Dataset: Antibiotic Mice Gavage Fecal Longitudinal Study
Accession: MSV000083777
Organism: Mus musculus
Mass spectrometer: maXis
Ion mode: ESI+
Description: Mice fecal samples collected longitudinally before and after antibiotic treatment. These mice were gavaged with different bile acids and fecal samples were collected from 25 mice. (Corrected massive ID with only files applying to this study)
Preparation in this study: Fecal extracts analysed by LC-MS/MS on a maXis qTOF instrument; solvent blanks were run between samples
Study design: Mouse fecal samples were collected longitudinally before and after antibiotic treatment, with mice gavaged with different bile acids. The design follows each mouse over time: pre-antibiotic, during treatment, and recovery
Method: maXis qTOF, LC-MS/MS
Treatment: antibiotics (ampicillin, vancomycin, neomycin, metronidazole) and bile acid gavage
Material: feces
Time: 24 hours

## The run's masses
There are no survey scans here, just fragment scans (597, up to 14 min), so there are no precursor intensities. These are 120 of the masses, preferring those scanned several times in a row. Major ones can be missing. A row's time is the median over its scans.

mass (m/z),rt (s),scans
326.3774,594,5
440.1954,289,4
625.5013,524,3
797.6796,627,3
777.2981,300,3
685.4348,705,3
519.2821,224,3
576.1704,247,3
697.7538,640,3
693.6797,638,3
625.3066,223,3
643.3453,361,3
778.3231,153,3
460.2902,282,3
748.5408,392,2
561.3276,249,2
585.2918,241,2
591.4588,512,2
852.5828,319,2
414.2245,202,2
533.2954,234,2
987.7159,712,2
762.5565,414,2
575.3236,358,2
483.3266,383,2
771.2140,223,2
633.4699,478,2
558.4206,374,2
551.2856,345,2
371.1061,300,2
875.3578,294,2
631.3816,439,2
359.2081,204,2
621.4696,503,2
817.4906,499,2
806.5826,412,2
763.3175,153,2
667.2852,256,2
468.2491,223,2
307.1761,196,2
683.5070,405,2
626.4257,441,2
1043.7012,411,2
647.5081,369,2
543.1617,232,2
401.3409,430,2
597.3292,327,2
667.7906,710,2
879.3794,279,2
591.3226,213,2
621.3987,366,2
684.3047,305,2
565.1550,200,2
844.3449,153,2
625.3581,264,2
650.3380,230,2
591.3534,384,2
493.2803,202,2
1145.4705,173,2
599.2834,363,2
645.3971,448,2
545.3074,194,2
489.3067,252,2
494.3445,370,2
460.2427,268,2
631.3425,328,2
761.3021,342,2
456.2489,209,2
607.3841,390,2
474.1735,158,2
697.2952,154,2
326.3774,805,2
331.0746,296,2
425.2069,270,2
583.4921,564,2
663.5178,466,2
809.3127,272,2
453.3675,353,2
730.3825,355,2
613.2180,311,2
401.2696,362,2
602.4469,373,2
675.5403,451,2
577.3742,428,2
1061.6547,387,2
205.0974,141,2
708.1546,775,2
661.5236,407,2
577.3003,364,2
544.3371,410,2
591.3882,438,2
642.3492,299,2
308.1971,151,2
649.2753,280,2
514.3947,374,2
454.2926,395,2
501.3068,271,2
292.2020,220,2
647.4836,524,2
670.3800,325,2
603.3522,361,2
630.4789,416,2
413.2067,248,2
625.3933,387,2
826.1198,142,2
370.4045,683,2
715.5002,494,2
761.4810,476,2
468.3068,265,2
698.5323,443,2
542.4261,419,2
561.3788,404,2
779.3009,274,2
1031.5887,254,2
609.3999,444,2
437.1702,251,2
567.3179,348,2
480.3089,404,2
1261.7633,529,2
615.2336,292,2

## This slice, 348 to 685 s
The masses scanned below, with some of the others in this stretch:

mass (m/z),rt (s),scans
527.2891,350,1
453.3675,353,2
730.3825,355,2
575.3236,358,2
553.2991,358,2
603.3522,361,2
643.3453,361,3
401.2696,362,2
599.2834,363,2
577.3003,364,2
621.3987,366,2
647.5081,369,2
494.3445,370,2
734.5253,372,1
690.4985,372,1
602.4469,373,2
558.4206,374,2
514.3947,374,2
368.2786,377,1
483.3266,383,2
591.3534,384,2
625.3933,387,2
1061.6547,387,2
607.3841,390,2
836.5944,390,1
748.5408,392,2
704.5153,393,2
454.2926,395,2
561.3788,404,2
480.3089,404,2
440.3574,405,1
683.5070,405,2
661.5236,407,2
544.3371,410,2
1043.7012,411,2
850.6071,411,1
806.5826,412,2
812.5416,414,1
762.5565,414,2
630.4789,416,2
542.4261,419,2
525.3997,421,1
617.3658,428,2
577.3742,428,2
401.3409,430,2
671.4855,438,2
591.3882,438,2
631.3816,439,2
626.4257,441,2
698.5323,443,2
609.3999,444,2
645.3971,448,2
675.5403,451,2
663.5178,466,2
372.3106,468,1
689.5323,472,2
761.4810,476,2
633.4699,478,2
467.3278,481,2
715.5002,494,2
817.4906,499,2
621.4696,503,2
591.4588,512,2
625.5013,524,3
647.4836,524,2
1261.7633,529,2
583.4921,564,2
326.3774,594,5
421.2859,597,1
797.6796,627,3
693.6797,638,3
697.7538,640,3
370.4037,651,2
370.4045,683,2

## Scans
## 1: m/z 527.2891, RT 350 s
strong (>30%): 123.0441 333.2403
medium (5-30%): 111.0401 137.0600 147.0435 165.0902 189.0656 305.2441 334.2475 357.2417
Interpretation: No confident match or formula.

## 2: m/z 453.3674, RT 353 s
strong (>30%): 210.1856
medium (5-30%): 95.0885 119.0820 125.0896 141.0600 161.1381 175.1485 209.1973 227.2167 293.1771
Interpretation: Best ion formula, uncertain: C26H49N2O4+.
Peak formulas, by exact mass: 119.0820 C4H11N2O2+; 175.1485 C13H19+; 210.1856 C13H24NO+

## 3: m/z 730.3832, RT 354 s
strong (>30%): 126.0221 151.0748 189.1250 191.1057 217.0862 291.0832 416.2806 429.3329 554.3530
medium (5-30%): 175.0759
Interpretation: Best ion formula, uncertain: C36H60NO12S+.
Peak formulas, by exact mass: 126.0221 C2H8NO3S+; 151.0748 C9H11O2+; 175.0759 C11H11O2+; 191.1057 C12H15O2+; 217.0862 C13H13O3+; 291.0832 C19H15OS+; 429.3329 C28H45O3+
Ranked candidates for C36H59NO12S [M+H]+: Cc1c(OC2OC(C(=O)O)C(O)C(O)C2O)cc2c(c1C)OC(C)(CCCC(C)CCCC(C)CCCC(C)C(=O)NCCS(=O)(=O)O)CC2 (in silico) 0.17; none of these 0.83

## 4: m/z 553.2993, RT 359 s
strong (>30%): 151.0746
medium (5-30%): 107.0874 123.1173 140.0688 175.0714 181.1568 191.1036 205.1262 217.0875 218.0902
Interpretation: Best ion formula, uncertain: C29H45O10+. This ion alone may not settle the call.
Peak formulas, by exact mass: 123.1173 C9H15+; 151.0746 C9H11O2+

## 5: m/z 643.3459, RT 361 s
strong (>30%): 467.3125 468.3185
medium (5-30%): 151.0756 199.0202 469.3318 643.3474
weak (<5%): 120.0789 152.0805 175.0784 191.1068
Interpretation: C34H52NaO10+; most likely C34H52O10 as [M+Na]+. No structure assigned.
Peak formulas, by exact mass: 151.0756 C9H11O2+; 199.0202 C6H8NaO6+; 467.3125 C28H44NaO4+; 469.3318 C30H45O4+; 643.3474 precursor

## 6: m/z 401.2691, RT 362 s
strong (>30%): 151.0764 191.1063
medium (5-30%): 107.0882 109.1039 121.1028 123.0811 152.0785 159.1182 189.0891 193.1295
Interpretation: C25H37O4+; most likely C25H36O4 as [M+H]+. No structure assigned.

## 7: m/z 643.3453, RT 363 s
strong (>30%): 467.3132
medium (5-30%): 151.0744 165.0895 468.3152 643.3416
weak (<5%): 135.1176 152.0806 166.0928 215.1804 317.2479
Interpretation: C34H52NaO10+; most likely C34H52O10 as [M+Na]+. No structure assigned.
Peak formulas, by exact mass: 151.0744 C9H11O2+; 467.3132 C28H44NaO4+; 643.3416 precursor

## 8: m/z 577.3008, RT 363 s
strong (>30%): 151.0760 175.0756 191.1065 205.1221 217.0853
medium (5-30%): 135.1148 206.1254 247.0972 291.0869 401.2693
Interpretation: Best ion formula, uncertain: C31H45O10+.
Peak formulas, by exact mass: 151.0760 C9H11O2+; 175.0756 C11H11O2+; 191.1065 C12H15O2+; 205.1221 C13H17O2+; 217.0853 C13H13O3+; 247.0972 C14H15O4+; 291.0869 C15H15O6+; 401.2693 C25H37O4+

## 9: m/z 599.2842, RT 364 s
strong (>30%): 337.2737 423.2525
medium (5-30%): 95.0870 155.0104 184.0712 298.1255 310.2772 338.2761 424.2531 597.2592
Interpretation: Best ion formula, uncertain: C31H44NaO10+. This scan alone may not settle the call.
Peak formulas, by exact mass: 337.2737 C21H37O3+

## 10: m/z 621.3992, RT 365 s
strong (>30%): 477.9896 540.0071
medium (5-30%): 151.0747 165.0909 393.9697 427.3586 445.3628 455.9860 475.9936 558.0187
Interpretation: Best ion formula, uncertain: C35H57O9+. Some main peaks are unassigned, so the spectrum may be mixed.

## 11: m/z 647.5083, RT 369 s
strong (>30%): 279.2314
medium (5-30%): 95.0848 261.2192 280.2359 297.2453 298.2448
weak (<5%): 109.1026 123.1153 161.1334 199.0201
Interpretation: Best ion formula, uncertain: C36H71O9+.
Peak formulas, by exact mass: 95.0848 C7H11+; 279.2314 C18H31O2+

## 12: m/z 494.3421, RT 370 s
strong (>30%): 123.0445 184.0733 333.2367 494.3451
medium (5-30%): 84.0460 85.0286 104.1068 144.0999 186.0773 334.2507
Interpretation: Fragments with one fitting formula: 123.0445 C7H7O2+, 104.1068 C5H14NO+, 85.0286 C4H5O2+.

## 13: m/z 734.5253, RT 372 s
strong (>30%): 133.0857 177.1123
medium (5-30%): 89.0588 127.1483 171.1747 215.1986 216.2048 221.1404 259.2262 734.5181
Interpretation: Best ion formula, uncertain: C35H76NO14+.
Peak formulas, by exact mass: 89.0588 C4H9O2+; 127.1483 C9H19+; 133.0857 C6H13O3+; 171.1747 C11H23O+; 177.1123 C8H17O4+; 221.1404 C13H19NO2+•; 259.2262 C15H31O3+; 734.5181 precursor

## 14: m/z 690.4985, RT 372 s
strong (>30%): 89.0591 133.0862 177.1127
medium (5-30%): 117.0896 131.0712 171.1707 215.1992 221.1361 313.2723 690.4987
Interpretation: C33H72NO13+; most likely C33H68O13 as [M+NH4]+. No structure assigned. Class: Organooxygen compounds.
Peak formulas, by exact mass: 89.0591 C4H9O2+; 133.0862 C6H13O3+; 177.1127 C8H17O4+; 215.1992 C13H27O2+; 313.2723 C19H37O3+; 690.4987 precursor
Ranked candidates for C33H68O13 [M+NH4]+: CCCCCCCCCOCCOCCOCCOCCOCCOCCOCCOCCOCCOCCOCCOCCO 0.22; none of these 0.78

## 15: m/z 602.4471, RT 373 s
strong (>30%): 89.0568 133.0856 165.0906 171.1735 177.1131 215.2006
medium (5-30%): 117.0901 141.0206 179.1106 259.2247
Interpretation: C29H64NO11+; most likely C29H60O11 as [M+NH4]+. No structure assigned.
Peak formulas, by exact mass: 117.0901 C6H13O2+; 133.0856 C6H13O3+; 165.0906 C10H13O2+; 171.1735 C11H23O+; 215.2006 C13H27O2+; 259.2247 C15H31O3+
Ranked candidates for C29H60O11 [M+NH4]+: CCCCCCCCCOCCOCCOCCOCCOCCOCCOCCOCCOCCOCCO 0.43; CCCCCCCCCCCCC(OO)OCCOCCOCCOCCOCCOCCOCCOCCO 0.08; none of these 0.49

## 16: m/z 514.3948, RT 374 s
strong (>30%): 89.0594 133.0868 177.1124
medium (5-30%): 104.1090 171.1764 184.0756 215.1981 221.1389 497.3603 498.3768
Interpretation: C25H56NO9+; most likely C25H52O9 as [M+NH4]+. No structure assigned.

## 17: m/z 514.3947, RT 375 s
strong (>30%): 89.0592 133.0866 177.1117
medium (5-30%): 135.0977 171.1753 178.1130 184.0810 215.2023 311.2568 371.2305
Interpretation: Best ion formula, uncertain: C25H56NO9+.
Peak formulas, by exact mass: 89.0592 C4H9O2+; 133.0866 C6H13O3+; 177.1117 C8H17O4+; 184.0810 C5H14NO6+
Ranked candidates for C25H52O9 [M+NH4]+: CCCCCCCCCOCCOCCOCCOCCOCCOCCOCCOCCO 0.14; none of these 0.86

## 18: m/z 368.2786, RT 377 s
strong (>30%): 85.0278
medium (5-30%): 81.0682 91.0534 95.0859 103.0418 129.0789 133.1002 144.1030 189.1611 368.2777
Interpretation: The ion is C21H38NO4+.
Peak formulas, by exact mass: 85.0278 C4H5O2+; 91.0534 C7H7+; 95.0859 C7H11+; 133.1002 C10H13+; 368.2777 precursor

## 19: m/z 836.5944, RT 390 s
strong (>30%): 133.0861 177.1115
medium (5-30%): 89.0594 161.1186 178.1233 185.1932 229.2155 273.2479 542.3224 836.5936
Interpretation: C40H86NO16+; most likely C40H82O16 as [M+NH4]+. No structure assigned. Class: Organooxygen compounds.
Peak formulas, by exact mass: 89.0594 C4H9O2+; 133.0861 C6H13O3+; 161.1186 C11H15N+•; 177.1115 C8H17O4+; 178.1233 C11H16NO+; 229.2155 C14H29O2+; 836.5936 precursor
Ranked candidates for C40H82O16 [M+NH4]+: CCCCCCCCCCOCCOCCOCCOCCOCCOCCOCCOCCOCCOCCOCCOCCOCCOCCOCCO 0.39; none of these 0.61

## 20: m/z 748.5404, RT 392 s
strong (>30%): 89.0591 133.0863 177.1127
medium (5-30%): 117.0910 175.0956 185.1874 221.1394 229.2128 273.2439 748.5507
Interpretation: The ion is C36H78NO14+.
Peak formulas, by exact mass: 89.0591 C4H9O2+; 117.0910 C6H13O2+; 133.0863 C6H13O3+; 175.0956 C8H15O4+; 177.1127 C8H17O4+; 221.1394 C10H21O5+; 273.2439 C19H31N+•

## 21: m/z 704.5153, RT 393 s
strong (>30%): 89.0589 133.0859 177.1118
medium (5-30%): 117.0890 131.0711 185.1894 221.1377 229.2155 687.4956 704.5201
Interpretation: Tentatively CCCCCCCCCCOCCOCCOCCOCCOCCOCCOCCOCCOCCOCCOCCOCCO or a related isomer (C34H70O13, [M+NH4]+).
Peak formulas, by exact mass: 89.0589 C4H9O2+; 133.0859 C6H13O3+; 177.1118 C8H17O4+; 185.1894 C12H25O+; 221.1377 C10H21O5+; 229.2155 C14H29O2+; 704.5201 precursor

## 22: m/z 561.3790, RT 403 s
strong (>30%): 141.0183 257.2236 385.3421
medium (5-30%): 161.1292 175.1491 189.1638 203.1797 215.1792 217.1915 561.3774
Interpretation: Best ion formula, uncertain: C33H53O7+. This scan alone may not settle the call.

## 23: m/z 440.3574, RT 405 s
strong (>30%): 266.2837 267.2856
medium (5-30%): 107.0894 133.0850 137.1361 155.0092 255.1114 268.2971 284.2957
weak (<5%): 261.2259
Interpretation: Best ion formula, uncertain: C22H50NO7+. This scan alone may not settle the call.

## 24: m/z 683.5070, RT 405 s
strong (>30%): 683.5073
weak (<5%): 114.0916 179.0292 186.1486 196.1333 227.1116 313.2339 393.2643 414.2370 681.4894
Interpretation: Fragments with one fitting formula: 114.0916 C6H12NO+.

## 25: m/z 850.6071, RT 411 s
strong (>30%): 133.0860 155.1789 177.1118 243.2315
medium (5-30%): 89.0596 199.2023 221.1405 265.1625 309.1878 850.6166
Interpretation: The ion is C41H88NO16+. Class: Organooxygen compounds.
Peak formulas, by exact mass: 89.0596 C4H9O2+; 133.0860 C6H13O3+; 155.1789 C11H23+; 177.1118 C8H17O4+; 221.1405 C13H19NO2+•; 243.2315 C15H31O2+; 265.1625 C12H25O6+; 850.6166 precursor

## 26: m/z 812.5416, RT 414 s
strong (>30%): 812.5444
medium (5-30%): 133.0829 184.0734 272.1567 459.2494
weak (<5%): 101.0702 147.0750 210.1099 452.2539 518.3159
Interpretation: Best ion formula, uncertain: C44H79NO10P+.
Peak formulas, by exact mass: 184.0734 C5H15NO4P+; 452.2539 C24H39NO5P+; 459.2494 C23H40O7P+; 518.3159 C30H47O5P+•; 812.5444 precursor

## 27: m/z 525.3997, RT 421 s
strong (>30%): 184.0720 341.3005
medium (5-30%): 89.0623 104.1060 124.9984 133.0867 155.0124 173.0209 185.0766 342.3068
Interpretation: Fragments with one fitting formula: 133.0867 C6H13O3+, 104.1060 C5H14NO+. Often a marker: 133.0867 (polyethylene glycol unit), 104.1060 (choline); isomers are possible.

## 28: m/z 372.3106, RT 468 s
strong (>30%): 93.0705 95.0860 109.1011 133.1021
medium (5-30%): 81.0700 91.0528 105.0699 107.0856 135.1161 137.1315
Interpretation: Likely the lipid MG 18:2 (C21H38O4, [M+NH4]+).
Peak formulas, by exact mass: 81.0700 C6H9+; 93.0705 C7H9+; 95.0860 C7H11+; 105.0699 C8H9+; 107.0856 C8H11+; 109.1011 C8H13+; 135.1161 C10H15+; 137.1315 C10H17+

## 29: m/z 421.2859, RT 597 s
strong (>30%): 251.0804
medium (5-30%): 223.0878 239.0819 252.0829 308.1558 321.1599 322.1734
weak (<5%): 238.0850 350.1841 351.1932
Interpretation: Best ion formula, uncertain: C27H37N2O2+.
Peak formulas, by exact mass: 238.0850 C15H12NO2+; 239.0819 C14H11N2O2+; 251.0804 C15H11N2O2+; 321.1599 C20H21N2O2+

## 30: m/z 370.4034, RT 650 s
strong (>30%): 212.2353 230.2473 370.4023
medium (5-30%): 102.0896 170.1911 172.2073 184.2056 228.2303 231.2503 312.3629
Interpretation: Fragments with one fitting formula: 170.1911 C11H24N+.

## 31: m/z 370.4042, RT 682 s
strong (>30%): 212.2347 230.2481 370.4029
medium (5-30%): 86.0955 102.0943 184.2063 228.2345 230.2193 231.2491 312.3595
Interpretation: Fragments with one fitting formula: 86.0955 C5H12N+.

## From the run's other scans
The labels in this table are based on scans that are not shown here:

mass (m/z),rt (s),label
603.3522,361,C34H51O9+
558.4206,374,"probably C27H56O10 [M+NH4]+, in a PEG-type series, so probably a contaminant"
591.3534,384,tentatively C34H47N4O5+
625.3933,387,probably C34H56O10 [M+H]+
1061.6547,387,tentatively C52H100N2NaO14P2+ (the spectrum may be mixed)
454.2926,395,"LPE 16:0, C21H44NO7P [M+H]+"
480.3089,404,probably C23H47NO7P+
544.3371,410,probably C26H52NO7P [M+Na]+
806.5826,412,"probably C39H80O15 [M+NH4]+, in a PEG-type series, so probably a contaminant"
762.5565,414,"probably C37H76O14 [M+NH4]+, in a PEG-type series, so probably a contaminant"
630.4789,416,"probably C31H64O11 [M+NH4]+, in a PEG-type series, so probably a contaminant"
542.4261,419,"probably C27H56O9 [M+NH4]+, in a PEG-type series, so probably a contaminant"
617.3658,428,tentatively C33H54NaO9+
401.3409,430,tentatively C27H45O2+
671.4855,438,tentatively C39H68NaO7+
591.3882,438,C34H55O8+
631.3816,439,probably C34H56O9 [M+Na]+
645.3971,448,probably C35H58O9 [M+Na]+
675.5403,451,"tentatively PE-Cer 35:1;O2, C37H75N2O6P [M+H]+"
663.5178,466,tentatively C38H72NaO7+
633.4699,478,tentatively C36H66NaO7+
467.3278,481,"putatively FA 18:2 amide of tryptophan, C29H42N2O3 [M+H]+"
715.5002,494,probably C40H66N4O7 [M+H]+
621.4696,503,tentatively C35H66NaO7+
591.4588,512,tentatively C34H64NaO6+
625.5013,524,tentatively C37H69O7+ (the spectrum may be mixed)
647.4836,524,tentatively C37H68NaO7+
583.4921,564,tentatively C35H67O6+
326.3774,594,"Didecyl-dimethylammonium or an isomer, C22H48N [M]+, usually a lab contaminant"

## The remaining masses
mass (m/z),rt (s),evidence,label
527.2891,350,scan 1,unknown
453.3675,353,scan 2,tentatively C26H49N2O4+
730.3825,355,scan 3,tentatively C36H60NO12S+
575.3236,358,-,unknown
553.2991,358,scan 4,tentatively C29H45O10+
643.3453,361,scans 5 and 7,probably C34H52O10 [M+Na]+
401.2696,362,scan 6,probably C25H36O4 [M+H]+
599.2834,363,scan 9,tentatively C31H44NaO10+
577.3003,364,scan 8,tentatively C31H45O10+
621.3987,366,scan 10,tentatively C35H57O9+ (the spectrum may be mixed)
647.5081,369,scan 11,tentatively C36H71O9+
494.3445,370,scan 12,unknown
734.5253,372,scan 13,"tentatively C35H76NO14+, in a PEG-type series, so probably a contaminant"
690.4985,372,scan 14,"probably C33H68O13 [M+NH4]+, in a PEG-type series, so probably a contaminant"
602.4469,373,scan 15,"probably C29H60O11 [M+NH4]+, in a PEG-type series, so probably a contaminant"
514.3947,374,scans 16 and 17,"probably C25H52O9 [M+NH4]+, in a PEG-type series, so probably a contaminant"
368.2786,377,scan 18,C21H38NO4+
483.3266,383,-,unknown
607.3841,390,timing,probably [M+H-H2O]+ of the molecule that gives 625.3933 (C34H56O10)
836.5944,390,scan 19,"probably C40H82O16 [M+NH4]+, in a PEG-type series, so probably a contaminant"
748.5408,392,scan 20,"C36H78NO14+, in a PEG-type series, so probably a contaminant"
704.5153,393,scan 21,"tentatively CCCCCCCCCCOCCOCCOCCOCCOCCOCCOCCOCCOCCOCCOCCOCCO or an isomer, C34H70O13 [M+NH4]+, usually a lab contaminant"
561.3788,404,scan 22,tentatively C33H53O7+
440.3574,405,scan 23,tentatively C22H50NO7+
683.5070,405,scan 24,unknown
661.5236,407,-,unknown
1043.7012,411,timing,probably [2M+H]+ of the molecule that gives 544.3371 (C26H52NO7P)
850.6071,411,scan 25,"C41H88NO16+, in a PEG-type series, so probably a contaminant"
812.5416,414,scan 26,tentatively C44H79NO10P+
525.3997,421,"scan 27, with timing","probably [M+H]+ of the molecule that gives 542.4261 (C27H56O9), in a PEG-type series, so probably a contaminant"
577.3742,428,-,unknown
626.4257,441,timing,probably [M+NH4]+ of the molecule that gives 631.3816 (C34H56O9)
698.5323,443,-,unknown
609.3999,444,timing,probably [M+H]+ of the molecule that gives 631.3816 (C34H56O9)
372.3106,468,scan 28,"likely MG 18:2, C21H38O4 [M+NH4]+"
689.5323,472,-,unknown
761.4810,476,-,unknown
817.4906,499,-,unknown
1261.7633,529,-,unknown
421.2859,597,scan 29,tentatively C27H37N2O2+
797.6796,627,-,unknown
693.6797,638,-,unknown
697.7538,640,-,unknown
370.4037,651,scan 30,unknown
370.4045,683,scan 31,unknown

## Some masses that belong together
- At 387 s, 2 masses probably come from one molecule, C34H56O10: 625.3933 [M+H]+ and 607.3841 [M+H-H2O]+.
- At 410 s, 2 masses probably come from one molecule, C26H52NO7P: 544.3371 [M+Na]+ and 1043.7012 [2M+H]+.
- At 419 s, 2 masses probably come from one molecule, C27H56O9, in a PEG-type series, so probably a contaminant: 542.4261 [M+NH4]+ and 525.3997 [M+H]+.
- At 439 s, 3 masses probably come from one molecule, C34H56O9: 631.3816 [M+Na]+, 609.3999 [M+H]+ and 626.4257 [M+NH4]+.